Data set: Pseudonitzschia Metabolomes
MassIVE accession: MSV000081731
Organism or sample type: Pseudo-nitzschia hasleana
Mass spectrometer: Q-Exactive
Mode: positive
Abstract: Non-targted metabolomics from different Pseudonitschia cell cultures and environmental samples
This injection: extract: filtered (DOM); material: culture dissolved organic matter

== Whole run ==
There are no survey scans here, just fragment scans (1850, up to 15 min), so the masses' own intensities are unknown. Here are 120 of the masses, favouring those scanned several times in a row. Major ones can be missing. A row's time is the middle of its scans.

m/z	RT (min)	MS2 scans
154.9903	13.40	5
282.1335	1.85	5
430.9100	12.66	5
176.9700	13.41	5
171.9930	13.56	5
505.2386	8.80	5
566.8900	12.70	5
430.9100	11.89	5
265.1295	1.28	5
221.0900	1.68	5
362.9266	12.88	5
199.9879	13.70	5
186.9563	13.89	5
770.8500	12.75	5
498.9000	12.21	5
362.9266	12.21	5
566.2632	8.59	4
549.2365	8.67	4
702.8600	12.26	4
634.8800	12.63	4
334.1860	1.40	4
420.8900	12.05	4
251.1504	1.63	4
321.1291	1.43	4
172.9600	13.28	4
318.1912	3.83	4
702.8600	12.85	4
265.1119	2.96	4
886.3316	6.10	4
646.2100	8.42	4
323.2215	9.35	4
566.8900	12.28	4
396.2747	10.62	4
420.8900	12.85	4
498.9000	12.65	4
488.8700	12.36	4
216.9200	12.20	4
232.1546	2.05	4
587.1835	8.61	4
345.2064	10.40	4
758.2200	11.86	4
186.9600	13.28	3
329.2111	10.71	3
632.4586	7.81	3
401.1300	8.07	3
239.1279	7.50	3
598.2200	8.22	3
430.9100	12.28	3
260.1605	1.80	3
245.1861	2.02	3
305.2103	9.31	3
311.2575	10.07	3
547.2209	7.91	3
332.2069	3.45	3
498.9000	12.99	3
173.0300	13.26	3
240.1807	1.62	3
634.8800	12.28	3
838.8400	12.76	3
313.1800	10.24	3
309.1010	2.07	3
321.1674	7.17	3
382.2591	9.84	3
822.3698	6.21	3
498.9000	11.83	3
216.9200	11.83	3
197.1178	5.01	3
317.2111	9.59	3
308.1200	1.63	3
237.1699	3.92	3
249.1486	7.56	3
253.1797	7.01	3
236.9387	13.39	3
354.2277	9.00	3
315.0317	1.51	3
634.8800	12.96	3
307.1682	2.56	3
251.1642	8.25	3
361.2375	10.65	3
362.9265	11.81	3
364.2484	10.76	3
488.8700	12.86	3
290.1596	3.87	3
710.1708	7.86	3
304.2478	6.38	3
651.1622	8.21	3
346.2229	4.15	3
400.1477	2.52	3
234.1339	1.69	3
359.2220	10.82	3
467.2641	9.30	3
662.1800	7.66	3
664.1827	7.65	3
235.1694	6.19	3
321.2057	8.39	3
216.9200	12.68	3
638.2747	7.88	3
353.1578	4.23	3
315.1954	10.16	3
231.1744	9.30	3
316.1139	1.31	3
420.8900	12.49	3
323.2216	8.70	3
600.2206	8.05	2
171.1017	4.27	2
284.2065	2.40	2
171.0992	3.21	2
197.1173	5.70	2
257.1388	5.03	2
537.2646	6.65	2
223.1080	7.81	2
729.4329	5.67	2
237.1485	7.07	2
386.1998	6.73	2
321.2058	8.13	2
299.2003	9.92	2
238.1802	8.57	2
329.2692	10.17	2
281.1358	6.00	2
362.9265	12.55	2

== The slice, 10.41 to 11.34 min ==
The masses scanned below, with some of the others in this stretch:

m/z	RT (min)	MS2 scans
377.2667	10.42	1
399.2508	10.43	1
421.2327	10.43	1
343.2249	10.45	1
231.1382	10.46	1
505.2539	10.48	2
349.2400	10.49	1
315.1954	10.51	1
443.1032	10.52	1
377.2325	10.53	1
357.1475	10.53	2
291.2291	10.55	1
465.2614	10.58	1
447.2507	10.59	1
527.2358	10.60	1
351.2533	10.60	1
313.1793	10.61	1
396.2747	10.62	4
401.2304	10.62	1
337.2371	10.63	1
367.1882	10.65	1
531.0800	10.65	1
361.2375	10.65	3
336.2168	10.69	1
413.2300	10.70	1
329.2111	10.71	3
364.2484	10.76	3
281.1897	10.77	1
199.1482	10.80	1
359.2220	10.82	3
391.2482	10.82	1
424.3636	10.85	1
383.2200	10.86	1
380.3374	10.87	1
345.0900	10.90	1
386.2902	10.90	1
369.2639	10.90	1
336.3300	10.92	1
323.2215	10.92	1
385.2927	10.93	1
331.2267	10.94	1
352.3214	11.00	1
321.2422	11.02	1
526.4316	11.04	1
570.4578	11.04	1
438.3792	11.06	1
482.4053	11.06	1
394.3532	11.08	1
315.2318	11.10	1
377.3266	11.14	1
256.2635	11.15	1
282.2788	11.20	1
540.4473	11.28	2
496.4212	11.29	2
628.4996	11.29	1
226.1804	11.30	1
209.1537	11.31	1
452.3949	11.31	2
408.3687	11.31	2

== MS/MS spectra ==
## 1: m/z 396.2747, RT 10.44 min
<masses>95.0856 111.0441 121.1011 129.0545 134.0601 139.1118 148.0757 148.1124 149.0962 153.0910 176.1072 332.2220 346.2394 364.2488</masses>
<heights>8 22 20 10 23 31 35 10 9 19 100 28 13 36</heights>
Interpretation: Likely formula C22H37NO5 ([M+H]+, ion C22H38NO5+).
Peaks: 95.0856 = C7H11+ | 111.0441 = C6H7O2+ | 121.1011 = C9H13+ | 129.0545 = C6H9O3+ | 134.0601 = C8H8NO+ | 139.1118 = C9H15O+ | 148.0757 = C9H10NO+ | 148.1124 = C10H14N+ | 149.0962 = C10H13O+ | 153.0910 = C9H13O2+ | 176.1072 = C11H14NO+ | 332.2220 = C20H30NO3+ | 364.2488 = C21H34NO4+ loss of CH4O

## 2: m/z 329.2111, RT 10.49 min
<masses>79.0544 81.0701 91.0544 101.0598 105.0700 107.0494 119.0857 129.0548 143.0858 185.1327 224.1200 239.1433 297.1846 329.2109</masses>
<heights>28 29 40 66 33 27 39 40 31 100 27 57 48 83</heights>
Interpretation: The ion is C21H29O3+.
Peaks: 79.0544 = C6H7+ | 81.0701 = C6H9+ | 91.0544 = C7H7+ | 101.0598 = C5H9O2+ | 105.0700 = C8H9+ | 107.0494 = C7H7O+ | 119.0857 = C9H11+ | 129.0548 = C6H9O3+ | 143.0858 = C11H11+ | 185.1327 = C14H17+ | 224.1200 = C16H16O+• | 239.1433 = C17H19O+ loss of C4H10O2 | 297.1846 = C20H25O2+ loss of CH4O | 329.2109 = C21H29O3+ (precursor)

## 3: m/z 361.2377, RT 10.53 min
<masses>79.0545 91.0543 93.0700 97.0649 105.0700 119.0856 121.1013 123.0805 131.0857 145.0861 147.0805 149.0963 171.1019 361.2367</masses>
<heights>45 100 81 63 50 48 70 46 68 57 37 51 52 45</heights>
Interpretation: The ion is C22H33O4+.
Peaks: 79.0545 = C6H7+ | 91.0543 = C7H7+ | 93.0700 = C7H9+ | 97.0649 = C6H9O+ | 105.0700 = C8H9+ | 119.0856 = C9H11+ | 121.1013 = C9H13+ | 123.0805 = C8H11O+ | 131.0857 = C10H11+ | 145.0861 = C7H13O3+ | 147.0805 = C10H11O+ | 149.0963 = C10H13O+ | 171.1019 = C9H15O3+ | 361.2367 = C22H33O4+ (precursor)

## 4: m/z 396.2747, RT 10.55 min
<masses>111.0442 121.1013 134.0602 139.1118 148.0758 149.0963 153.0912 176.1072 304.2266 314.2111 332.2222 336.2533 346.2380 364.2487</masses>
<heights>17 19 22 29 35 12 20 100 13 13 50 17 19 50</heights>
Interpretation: Likely formula C22H37NO5 ([M+H]+, ion C22H38NO5+).
Peaks: 111.0442 = C6H7O2+ | 121.1013 = C9H13+ | 134.0602 = C8H8NO+ | 139.1118 = C9H15O+ | 148.0758 = C9H10NO+ | 149.0963 = C10H13O+ | 153.0912 = C9H13O2+ | 176.1072 = C11H14NO+ | 304.2266 = C19H30NO2+ loss of C3H8O3 | 314.2111 = C20H28NO2+ | 332.2222 = C20H30NO3+ | 336.2533 = C20H34NO3+ loss of C2H4O2 | 346.2380 = C21H32NO3+ | 364.2487 = C21H34NO4+ loss of CH4O

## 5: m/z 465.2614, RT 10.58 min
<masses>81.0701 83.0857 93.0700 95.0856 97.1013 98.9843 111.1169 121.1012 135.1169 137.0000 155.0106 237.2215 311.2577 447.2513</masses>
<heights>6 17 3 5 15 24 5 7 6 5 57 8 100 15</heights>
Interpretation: Ion formula probably C22H42O8P+.
Peaks: 81.0701 = C6H9+ | 83.0857 = C6H11+ | 95.0856 = C7H11+ | 97.1013 = C7H13+ | 98.9843 = H4O4P+ | 111.1169 = C8H15+ | 121.1012 = C9H13+ | 135.1169 = C10H15+ | 137.0000 = C3H6O4P+ | 155.0106 = C3H8O5P+ | 237.2215 = C16H29O+ | 311.2577 = C19H35O3+ | 447.2513 = C22H40O7P+ loss of H2O

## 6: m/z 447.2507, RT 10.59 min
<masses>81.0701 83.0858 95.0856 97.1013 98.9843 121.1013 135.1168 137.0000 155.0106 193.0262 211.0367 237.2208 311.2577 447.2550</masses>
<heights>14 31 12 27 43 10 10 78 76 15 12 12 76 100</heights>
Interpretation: Fragments with one fitting formula: 135.1168 C10H15+, 121.1013 C9H13+, 97.1013 C7H13+, 95.0856 C7H11+, 83.0858 C6H11+, 81.0701 C6H9+. Ranked ion formulas (unconfirmed): C22H40O7P+ 0.41.

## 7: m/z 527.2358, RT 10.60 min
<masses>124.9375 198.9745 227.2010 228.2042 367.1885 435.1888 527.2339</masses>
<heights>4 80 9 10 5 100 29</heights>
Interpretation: Ranked ion formulas (unconfirmed): C26H36N2NaO8+ 0.18; C23H35N4O10+ 0.12.

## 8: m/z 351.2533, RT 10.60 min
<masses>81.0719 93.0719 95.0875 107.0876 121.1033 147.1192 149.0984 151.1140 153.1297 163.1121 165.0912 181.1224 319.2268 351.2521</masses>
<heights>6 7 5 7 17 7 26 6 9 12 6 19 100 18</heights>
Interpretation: Likely formula C21H34O4 ([M+H]+, ion C21H35O4+). A better scan would help confirm this.
Peaks: 163.1121 = C11H15O+ | 165.0912 = C10H13O2+ | 181.1224 = C11H17O2+ | 319.2268 = C20H31O3+ loss of CH4O | 351.2521 = C21H35O4+ (precursor)

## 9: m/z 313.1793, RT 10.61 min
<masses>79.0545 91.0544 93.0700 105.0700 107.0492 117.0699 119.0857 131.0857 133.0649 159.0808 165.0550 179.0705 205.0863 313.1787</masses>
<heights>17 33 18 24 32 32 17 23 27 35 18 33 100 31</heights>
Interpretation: Ion formula probably C20H25O3+.
Peaks: 79.0545 = C6H7+ | 91.0544 = C7H7+ | 93.0700 = C7H9+ | 105.0700 = C8H9+ | 107.0492 = C7H7O+ | 117.0699 = C9H9+ | 119.0857 = C9H11+ | 131.0857 = C10H11+ | 133.0649 = C9H9O+ | 159.0808 = C11H11O+ | 165.0550 = C9H9O3+ | 179.0705 = C10H11O3+ | 205.0863 = C12H13O3+ | 313.1787 = C20H25O3+ (precursor)

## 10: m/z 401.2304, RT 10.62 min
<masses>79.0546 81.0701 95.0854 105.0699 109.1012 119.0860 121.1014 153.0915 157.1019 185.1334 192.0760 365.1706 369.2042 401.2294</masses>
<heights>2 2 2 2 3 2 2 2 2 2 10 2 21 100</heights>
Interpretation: Likely formula C22H34O5 ([M+Na]+, ion C22H34NaO5+).
Peaks: 79.0546 = C6H7+ | 81.0701 = C6H9+ | 95.0854 = C7H11+ | 105.0699 = C8H9+ | 109.1012 = C8H13+ | 119.0860 = C9H11+ | 121.1014 = C9H13+ | 153.0915 = C9H13O2+ | 157.1019 = C12H13+ | 185.1334 = C14H17+ | 369.2042 = C21H30NaO4+ loss of CH4O | 401.2294 = C22H34NaO5+ (precursor)
Ranked candidates for C22H34O5 [M+Na]+: COC1=CC(C)C2CC3OC(OC)CC4C(C)C(O)CC(C2(C)C1=O)C34C, p=0.26 | C=C1CC(O)C=C(C)CCC2C(=CC=CC(C)(C)O)C(OC)OC(OC)C12 (in silico), p=0.03 | none of these, p=0.71

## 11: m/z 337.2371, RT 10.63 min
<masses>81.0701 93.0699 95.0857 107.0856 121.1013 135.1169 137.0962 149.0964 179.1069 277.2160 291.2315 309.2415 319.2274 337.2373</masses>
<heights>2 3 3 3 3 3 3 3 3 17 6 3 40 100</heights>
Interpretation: The ion is C20H33O4+.
Peaks: 81.0701 = C6H9+ | 93.0699 = C7H9+ | 95.0857 = C7H11+ | 107.0856 = C8H11+ | 121.1013 = C9H13+ | 135.1169 = C10H15+ | 137.0962 = C9H13O+ | 149.0964 = C10H13O+ | 179.1069 = C11H15O2+ | 277.2160 = C18H29O2+ loss of C2H4O2 | 291.2315 = C19H31O2+ loss of CH2O2 | 309.2415 = C19H33O3+ loss of CO | 319.2274 = C20H31O3+ loss of H2O | 337.2373 = C20H33O4+ (precursor)

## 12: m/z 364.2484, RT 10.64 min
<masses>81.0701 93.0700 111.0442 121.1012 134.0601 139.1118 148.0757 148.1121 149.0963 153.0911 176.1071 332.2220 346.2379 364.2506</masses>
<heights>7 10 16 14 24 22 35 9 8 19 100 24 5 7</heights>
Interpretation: The ion is C21H34NO4+.
Peaks: 81.0701 = C6H9+ | 93.0700 = C7H9+ | 111.0442 = C6H7O2+ | 121.1012 = C9H13+ | 134.0601 = C8H8NO+ | 139.1118 = C9H15O+ | 148.0757 = C9H10NO+ | 148.1121 = C10H14N+ | 149.0963 = C10H13O+ | 153.0911 = C9H13O2+ | 176.1071 = C11H14NO+ | 332.2220 = C20H30NO3+ loss of CH4O | 346.2379 = C21H32NO3+ loss of H2O | 364.2506 = C21H34NO4+ (precursor)

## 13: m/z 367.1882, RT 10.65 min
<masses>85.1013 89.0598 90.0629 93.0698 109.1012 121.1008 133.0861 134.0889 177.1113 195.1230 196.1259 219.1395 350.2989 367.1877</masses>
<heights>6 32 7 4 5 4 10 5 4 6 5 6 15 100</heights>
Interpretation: Ion formula probably C21H28NaO4+.
Peaks: 85.1013 = C6H13+ | 93.0698 = C7H9+ | 109.1012 = C8H13+ | 121.1008 = C9H13+ | 367.1877 = C21H28NaO4+ (precursor)

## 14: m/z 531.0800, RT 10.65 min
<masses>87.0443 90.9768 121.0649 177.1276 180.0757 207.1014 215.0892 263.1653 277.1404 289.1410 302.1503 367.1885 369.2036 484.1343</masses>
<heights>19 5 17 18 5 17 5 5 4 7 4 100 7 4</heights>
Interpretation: Fragments with one fitting formula: 121.0649 C8H9O+, 87.0443 C4H7O2+.

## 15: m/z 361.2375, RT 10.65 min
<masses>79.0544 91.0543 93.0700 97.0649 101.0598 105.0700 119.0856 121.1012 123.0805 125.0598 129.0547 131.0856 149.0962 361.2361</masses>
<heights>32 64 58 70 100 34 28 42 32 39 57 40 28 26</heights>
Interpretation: The ion is C22H33O4+.
Peaks: 79.0544 = C6H7+ | 91.0543 = C7H7+ | 93.0700 = C7H9+ | 97.0649 = C6H9O+ | 101.0598 = C5H9O2+ | 105.0700 = C8H9+ | 119.0856 = C9H11+ | 121.1012 = C9H13+ | 123.0805 = C8H11O+ | 125.0598 = C7H9O2+ | 129.0547 = C6H9O3+ | 131.0856 = C10H11+ | 149.0962 = C10H13O+ | 361.2361 = C22H33O4+ (precursor)

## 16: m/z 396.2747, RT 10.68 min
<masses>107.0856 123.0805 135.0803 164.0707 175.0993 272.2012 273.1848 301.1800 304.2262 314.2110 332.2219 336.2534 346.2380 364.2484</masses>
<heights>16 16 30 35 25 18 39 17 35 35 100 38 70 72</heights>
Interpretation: Appears at about the same time as scan 10, and together they fit one molecule, C22H34O5, as [M+Na]+ there and [M+NH4]+ here. That would make the ion C22H38NO5+.
Peaks: 107.0856 = C8H11+ | 123.0805 = C8H11O+ | 135.0803 = C9H11O+ | 164.0707 = C9H10NO2+ | 175.0993 = C11H13NO+• | 301.1800 = C19H25O3+ | 304.2262 = C19H30NO2+ loss of C3H8O3 | 314.2110 = C20H28NO2+ | 332.2219 = C20H30NO3+ | 336.2534 = C20H34NO3+ loss of C2H4O2 | 346.2380 = C21H32NO3+ | 364.2484 = C21H34NO4+ loss of CH4O

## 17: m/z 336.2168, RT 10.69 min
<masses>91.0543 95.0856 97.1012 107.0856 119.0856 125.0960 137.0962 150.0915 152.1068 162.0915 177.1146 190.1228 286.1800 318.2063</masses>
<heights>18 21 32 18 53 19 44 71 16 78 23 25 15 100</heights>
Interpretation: Likely formula C19H29NO4 ([M+H]+, ion C19H30NO4+).
Peaks: 91.0543 = C7H7+ | 95.0856 = C7H11+ | 97.1012 = C7H13+ | 107.0856 = C8H11+ | 119.0856 = C9H11+ | 125.0960 = C8H13O+ | 137.0962 = C9H13O+ | 150.0915 = C9H12NO+ | 152.1068 = C9H14NO+ | 162.0915 = C10H12NO+ | 190.1228 = C12H16NO+ | 286.1800 = C18H24NO2+ | 318.2063 = C19H28NO3+ loss of H2O

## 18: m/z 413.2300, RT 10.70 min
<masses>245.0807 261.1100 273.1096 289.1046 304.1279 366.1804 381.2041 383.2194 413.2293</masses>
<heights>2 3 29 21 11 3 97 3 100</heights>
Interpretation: Likely formula C23H34O5 ([M+Na]+, ion C23H34NaO5+).
Peaks: 273.1096 = C14H18NaO4+ | 289.1046 = C14H18NaO5+ | 304.1279 = C15H21NaO5+• | 381.2041 = C22H30NaO4+ loss of CH4O | 413.2293 = C23H34NaO5+ (precursor)

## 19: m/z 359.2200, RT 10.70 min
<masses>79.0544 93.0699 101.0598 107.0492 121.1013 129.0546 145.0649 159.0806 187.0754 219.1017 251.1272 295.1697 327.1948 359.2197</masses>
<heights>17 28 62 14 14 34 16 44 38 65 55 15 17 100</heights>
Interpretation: Ion formula probably C20H32NaO4+. Another ion of the same compound would help confirm this.
Peaks: 79.0544 = C6H7+ | 93.0699 = C7H9+ | 101.0598 = C5H9O2+ | 107.0492 = C7H7O+ | 121.1013 = C9H13+ | 129.0546 = C6H9O3+ | 145.0649 = C10H9O+ | 159.0806 = C11H11O+ | 187.0754 = C12H11O2+ | 219.1017 = C13H15O3+ | 251.1272 = C14H19O4+ | 359.2197 = C20H32NaO4+ (precursor)

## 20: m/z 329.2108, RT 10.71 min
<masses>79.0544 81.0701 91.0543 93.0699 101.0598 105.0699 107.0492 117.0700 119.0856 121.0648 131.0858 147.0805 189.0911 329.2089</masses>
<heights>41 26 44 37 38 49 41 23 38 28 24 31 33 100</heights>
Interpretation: Ranked ion formulas (unconfirmed): C21H29O3+ 0.89. Under C21H29O3+: assigned product ions: 189.0911 C12H13O2+, 147.0805 C10H11O+, 131.0858 C10H11+, 121.0648 C8H9O+, 119.0856 C9H11+, 117.0700 C9H9+, 107.0492 C7H7O+, 105.0699 C8H9+, 101.0598 C5H9O2+, 93.0699 C7H9+, 91.0543 C7H7+, 81.0701 C6H9+, 79.0544 C6H7+.

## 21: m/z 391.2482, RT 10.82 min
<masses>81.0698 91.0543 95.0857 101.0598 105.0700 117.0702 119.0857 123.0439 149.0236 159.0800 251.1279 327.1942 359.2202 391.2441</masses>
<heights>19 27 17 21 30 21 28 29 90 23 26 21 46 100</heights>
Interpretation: Fragments with one fitting formula: 123.0439 C7H7O2+, 119.0857 C9H11+, 117.0702 C9H9+, 105.0700 C8H9+, 101.0598 C5H9O2+, 95.0857 C7H11+, 91.0543 C7H7+, 81.0698 C6H9+.

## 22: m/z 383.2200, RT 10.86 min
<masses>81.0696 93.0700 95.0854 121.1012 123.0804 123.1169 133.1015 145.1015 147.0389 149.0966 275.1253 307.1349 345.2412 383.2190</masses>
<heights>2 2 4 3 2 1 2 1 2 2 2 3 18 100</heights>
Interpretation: Ion formula probably C22H32NaO4+.

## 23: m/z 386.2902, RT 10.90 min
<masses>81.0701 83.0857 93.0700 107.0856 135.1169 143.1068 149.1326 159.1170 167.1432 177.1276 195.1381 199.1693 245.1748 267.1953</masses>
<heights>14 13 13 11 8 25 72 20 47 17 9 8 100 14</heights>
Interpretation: Ranked ion formulas (unconfirmed): C21H40NO5+ 0.88. Under C21H40NO5+: assigned ions: 267.1953 C16H27O3+, 245.1748 C13H25O4+, 199.1693 C12H23O2+, 195.1381 C12H19O2+, 177.1276 C12H17O+, 167.1432 C11H19O+, 159.1170 C12H15+, 149.1326 C11H17+, 143.1068 C8H15O2+, 135.1169 C10H15+, 107.0856 C8H11+, 93.0700 C7H9+, 83.0857 C6H11+, 81.0701 C6H9+.

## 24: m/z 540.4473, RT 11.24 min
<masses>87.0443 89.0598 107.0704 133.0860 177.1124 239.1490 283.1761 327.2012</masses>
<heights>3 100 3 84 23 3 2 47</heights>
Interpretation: Tentatively CCCCCCCCCCCCCCOCCOCCOCCOCCOCCOCCOCCO or a related isomer (C28H58O8, [M+NH4]+).
Peaks: 327.2012 = C14H31O8+

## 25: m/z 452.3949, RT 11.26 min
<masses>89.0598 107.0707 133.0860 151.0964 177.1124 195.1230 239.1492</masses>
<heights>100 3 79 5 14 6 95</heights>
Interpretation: Likely CCCCCCCCCCCCCCOCCOCCOCCOCCOCCO or a close isomer (C24H50O6, [M+NH4]+). Class: Organooxygen compounds.
Peaks: 151.0964 = C6H15O4+ | 195.1230 = C8H19O5+ | 239.1492 = C10H23O6+

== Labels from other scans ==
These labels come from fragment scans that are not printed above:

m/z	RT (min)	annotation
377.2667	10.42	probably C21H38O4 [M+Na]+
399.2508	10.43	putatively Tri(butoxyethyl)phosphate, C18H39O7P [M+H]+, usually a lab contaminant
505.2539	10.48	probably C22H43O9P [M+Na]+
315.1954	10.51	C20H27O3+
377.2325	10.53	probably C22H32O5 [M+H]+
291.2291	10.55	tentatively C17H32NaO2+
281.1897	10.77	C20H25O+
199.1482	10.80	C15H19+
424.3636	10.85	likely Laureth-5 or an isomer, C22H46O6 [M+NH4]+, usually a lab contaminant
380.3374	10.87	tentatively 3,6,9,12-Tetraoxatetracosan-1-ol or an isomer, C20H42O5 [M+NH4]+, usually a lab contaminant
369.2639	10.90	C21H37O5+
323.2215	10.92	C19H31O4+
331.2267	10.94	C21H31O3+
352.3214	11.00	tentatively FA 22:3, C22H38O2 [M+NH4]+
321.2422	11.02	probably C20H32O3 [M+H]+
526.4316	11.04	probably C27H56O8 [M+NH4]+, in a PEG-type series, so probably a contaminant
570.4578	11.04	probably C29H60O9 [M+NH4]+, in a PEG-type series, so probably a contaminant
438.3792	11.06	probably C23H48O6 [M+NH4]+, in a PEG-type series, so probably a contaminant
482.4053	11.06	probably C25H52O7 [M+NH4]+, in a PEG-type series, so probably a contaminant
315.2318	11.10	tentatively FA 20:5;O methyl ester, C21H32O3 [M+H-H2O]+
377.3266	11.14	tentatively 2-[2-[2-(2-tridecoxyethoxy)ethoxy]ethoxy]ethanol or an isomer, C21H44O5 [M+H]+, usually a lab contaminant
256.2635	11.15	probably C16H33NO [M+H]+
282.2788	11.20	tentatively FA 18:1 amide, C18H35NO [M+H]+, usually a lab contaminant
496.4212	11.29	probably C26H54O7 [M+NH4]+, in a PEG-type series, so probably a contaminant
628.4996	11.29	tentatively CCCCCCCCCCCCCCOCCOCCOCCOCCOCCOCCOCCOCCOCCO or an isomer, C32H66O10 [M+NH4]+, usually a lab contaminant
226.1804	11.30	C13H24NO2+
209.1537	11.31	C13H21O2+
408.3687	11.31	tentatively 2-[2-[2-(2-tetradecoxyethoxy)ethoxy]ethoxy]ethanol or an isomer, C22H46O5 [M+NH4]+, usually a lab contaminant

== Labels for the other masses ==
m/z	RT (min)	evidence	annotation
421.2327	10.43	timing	probably [M+Na]+ of the molecule that gives 399.2508 (putatively Tri(butoxyethyl)phosphate), usually a lab contaminant
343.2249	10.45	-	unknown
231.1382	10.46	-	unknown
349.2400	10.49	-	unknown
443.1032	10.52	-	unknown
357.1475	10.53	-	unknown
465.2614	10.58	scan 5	tentatively C22H42O8P+
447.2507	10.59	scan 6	unknown
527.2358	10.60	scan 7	unknown
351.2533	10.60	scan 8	probably C21H34O4 [M+H]+
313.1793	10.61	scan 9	tentatively C20H25O3+
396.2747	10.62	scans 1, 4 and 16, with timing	probably [M+NH4]+ of the molecule that gives 401.2304 (C22H34O5)
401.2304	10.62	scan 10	probably C22H34O5 [M+Na]+
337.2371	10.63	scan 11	C20H33O4+
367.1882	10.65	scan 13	tentatively C21H28NaO4+
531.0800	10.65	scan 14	unknown
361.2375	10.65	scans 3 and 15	C22H33O4+
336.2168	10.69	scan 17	probably C19H29NO4 [M+H]+
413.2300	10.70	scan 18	probably C23H34O5 [M+Na]+
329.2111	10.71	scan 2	C21H29O3+
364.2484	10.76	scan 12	C21H34NO4+
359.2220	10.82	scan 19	tentatively C20H32NaO4+
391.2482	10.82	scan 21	unknown
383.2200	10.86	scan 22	tentatively C22H32NaO4+
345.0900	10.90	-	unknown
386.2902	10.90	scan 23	unknown
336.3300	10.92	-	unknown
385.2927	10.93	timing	probably [M+Na]+ of the molecule that gives 380.3374 (tentatively 3,6,9,12-Tetraoxatetracosan-1-ol or an isomer), usually a lab contaminant
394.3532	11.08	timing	probably [M+NH4]+ of the molecule that gives 377.3266 (C21H44O5), usually a lab contaminant
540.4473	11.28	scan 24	tentatively CCCCCCCCCCCCCCOCCOCCOCCOCCOCCOCCOCCO or an isomer, C28H58O8 [M+NH4]+, usually a lab contaminant
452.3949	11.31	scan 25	likely CCCCCCCCCCCCCCOCCOCCOCCOCCOCCO or an isomer, C24H50O6 [M+NH4]+, usually a lab contaminant

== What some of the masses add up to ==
- At 10.43 min, 2 masses probably come from one molecule, putatively Tri(butoxyethyl)phosphate (C18H39O7P), usually a lab contaminant: 399.2508 [M+H]+ and 421.2327 [M+Na]+.
- At 10.62 min, 2 masses probably come from one molecule, C22H34O5: 401.2304 [M+Na]+ and 396.2747 [M+NH4]+.
- At 10.87 min, 2 masses probably come from one molecule, tentatively 3,6,9,12-Tetraoxatetracosan-1-ol or an isomer (C20H42O5), usually a lab contaminant: 380.3374 [M+NH4]+ and 385.2927 [M+Na]+.
- At 11.14 min, 2 masses probably come from one molecule, tentatively 2-[2-[2-(2-tridecoxyethoxy)ethoxy]ethoxy]ethanol or an isomer (C21H44O5), usually a lab contaminant: 377.3266 [M+H]+ and 394.3532 [M+NH4]+.